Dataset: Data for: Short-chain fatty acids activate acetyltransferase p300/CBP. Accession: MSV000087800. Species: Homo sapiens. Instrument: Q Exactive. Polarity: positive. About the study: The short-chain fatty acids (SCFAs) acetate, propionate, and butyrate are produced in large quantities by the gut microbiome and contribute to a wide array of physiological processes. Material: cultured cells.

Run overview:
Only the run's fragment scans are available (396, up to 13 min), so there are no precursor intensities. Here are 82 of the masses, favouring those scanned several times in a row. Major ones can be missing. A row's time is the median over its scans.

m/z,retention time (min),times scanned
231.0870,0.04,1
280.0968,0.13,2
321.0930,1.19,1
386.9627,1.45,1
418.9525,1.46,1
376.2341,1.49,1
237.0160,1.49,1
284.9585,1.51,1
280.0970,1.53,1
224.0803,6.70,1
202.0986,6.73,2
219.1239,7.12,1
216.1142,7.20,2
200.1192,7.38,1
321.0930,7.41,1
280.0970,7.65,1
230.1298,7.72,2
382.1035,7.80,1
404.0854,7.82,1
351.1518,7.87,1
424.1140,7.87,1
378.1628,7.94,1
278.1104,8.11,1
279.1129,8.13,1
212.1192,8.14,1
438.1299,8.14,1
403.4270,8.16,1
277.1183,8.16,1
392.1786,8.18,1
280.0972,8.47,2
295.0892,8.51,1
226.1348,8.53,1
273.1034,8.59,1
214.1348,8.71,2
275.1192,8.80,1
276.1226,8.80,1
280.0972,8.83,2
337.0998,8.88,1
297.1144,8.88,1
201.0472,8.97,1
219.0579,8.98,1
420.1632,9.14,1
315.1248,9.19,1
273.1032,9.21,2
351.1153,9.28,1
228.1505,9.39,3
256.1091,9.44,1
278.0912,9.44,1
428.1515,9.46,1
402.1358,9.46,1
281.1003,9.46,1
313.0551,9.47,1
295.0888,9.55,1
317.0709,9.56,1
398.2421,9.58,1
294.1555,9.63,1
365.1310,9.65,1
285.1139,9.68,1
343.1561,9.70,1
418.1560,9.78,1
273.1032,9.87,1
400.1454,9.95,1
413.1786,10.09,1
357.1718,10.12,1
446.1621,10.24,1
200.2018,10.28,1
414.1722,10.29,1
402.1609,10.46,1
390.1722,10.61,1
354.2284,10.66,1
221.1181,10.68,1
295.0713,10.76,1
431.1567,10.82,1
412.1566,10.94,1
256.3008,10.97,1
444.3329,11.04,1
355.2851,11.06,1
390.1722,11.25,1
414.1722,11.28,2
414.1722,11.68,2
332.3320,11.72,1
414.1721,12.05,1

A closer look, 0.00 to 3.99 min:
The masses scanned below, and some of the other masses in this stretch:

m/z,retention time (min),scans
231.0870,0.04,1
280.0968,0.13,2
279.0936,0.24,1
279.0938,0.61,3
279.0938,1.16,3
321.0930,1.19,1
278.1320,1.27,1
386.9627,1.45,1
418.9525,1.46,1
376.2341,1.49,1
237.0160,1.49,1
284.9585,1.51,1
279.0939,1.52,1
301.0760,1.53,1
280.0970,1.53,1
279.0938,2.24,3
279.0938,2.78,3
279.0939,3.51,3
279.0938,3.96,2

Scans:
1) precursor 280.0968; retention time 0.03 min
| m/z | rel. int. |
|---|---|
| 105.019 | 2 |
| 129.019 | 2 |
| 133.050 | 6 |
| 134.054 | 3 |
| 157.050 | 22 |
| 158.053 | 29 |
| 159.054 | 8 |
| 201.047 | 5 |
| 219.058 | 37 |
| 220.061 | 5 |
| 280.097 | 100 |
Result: Tentative composition C18H16OP+. What was isolated is the M+1 isotope of that ion.

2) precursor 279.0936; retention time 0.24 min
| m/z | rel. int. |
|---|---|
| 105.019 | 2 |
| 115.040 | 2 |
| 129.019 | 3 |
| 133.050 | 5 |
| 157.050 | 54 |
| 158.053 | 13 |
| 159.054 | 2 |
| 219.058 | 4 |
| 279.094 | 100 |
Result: Tentative composition C18H16OP+.

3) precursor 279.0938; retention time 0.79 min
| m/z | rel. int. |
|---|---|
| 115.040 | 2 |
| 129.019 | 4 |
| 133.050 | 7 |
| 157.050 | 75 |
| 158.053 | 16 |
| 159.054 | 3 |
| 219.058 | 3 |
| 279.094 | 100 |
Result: Tentative composition C18H16OP+.

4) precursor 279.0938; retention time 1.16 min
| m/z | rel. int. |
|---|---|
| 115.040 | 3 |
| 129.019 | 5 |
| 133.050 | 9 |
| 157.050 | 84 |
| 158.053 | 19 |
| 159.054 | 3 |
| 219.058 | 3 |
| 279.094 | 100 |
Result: Tentative composition C18H16OP+. Some main peaks are unassigned, so the spectrum may be mixed.

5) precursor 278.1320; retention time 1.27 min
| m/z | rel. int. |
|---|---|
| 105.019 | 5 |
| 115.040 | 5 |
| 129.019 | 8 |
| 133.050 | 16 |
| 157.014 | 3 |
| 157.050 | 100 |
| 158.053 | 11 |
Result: Tentative composition C12H21O7+. What was isolated is the M+1 isotope of that ion. (p = 0.68)

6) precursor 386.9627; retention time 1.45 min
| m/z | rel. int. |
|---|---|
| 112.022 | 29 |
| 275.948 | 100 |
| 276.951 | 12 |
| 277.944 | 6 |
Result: Reads as inorganic or metal-containing ion. (p = 0.80)

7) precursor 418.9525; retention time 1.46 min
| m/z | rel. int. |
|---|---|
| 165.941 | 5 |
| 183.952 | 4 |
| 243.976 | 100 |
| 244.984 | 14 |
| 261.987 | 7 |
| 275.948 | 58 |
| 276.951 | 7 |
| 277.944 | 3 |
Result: Reads as inorganic or metal-containing ion. (p = 0.80)

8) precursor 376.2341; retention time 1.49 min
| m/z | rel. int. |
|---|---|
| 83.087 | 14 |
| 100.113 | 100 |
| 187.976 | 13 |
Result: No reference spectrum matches. Tentative formulas, best first: C18H34NO7+ 0.25. By mass alone: 100.113 C6H14N+.

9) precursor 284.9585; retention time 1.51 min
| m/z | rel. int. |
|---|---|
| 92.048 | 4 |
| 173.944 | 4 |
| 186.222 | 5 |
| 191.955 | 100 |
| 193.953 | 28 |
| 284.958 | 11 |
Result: Reads as inorganic or metal-containing ion. (p = 0.80)

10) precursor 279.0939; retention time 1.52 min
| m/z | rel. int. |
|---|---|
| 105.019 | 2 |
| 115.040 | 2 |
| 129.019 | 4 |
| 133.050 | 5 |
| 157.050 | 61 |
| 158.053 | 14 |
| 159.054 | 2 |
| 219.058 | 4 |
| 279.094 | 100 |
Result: Tentative composition C18H16OP+.

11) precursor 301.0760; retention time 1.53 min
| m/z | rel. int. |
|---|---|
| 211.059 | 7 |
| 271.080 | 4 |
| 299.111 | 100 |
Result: Tentative composition C18H15NaOP+. Another ion of the same compound would help confirm this. Some main peaks are unassigned, so the spectrum may be mixed.

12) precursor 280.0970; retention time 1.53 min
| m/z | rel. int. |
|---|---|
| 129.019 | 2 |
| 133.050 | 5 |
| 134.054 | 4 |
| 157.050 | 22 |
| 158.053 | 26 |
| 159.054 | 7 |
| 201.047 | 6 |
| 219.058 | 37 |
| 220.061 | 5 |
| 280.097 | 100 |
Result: Tentative composition C18H16OP+. What was isolated is the M+1 isotope of that ion.

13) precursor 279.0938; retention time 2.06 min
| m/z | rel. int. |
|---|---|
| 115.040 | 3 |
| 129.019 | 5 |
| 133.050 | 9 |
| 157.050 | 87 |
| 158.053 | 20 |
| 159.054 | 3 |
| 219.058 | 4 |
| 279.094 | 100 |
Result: Tentative composition C18H16OP+. Some main peaks are unassigned, so the spectrum may be mixed.

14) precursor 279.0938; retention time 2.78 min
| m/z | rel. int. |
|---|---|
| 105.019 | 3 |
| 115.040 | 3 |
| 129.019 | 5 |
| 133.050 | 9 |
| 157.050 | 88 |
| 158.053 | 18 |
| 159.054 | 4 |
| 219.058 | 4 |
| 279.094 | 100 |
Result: Tentative composition C18H16OP+. Some main peaks are unassigned, so the spectrum may be mixed.

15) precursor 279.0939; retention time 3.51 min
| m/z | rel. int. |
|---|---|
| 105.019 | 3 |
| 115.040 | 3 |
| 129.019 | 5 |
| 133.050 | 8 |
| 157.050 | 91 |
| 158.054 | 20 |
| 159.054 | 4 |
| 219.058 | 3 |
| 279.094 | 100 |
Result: Tentative composition C18H16OP+. Some main peaks are unassigned, so the spectrum may be mixed.

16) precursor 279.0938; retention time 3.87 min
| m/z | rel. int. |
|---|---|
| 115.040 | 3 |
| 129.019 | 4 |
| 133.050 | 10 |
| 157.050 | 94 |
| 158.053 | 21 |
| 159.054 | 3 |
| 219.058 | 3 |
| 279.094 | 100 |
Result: Tentative composition C18H16OP+. Some main peaks are unassigned, so the spectrum may be mixed.

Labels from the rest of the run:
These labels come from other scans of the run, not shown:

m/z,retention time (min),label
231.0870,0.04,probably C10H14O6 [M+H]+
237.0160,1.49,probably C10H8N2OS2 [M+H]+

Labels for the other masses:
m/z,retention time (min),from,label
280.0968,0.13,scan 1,perhaps an isotope peak of C18H16OP+
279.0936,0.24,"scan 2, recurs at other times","tentatively C18H16OP+ (perhaps background, or a peak's tail)"
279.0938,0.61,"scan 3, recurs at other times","tentatively C18H16OP+ (perhaps background, or a peak's tail)"
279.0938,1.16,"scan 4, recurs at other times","tentatively C18H16OP+ (the spectrum may be mixed) (perhaps background, or a peak's tail)"
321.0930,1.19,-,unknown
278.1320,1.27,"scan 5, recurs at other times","perhaps an isotope peak of C12H21O7+ (perhaps background, or a peak's tail)"
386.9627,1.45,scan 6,probably an inorganic or metal-containing ion
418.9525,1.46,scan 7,probably an inorganic or metal-containing ion
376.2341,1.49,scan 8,unknown
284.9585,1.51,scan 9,probably an inorganic or metal-containing ion
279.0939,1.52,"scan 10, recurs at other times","tentatively C18H16OP+ (perhaps background, or a peak's tail)"
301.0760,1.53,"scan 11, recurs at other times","tentatively C18H15NaOP+ (the spectrum may be mixed) (perhaps background, or a peak's tail)"
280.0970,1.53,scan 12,perhaps an isotope peak of C18H16OP+
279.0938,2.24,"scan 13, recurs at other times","tentatively C18H16OP+ (the spectrum may be mixed) (perhaps background, or a peak's tail)"
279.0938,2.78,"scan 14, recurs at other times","tentatively C18H16OP+ (the spectrum may be mixed) (perhaps background, or a peak's tail)"
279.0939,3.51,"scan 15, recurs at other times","tentatively C18H16OP+ (the spectrum may be mixed) (perhaps background, or a peak's tail)"
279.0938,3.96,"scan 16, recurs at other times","tentatively C18H16OP+ (the spectrum may be mixed) (perhaps background, or a peak's tail)"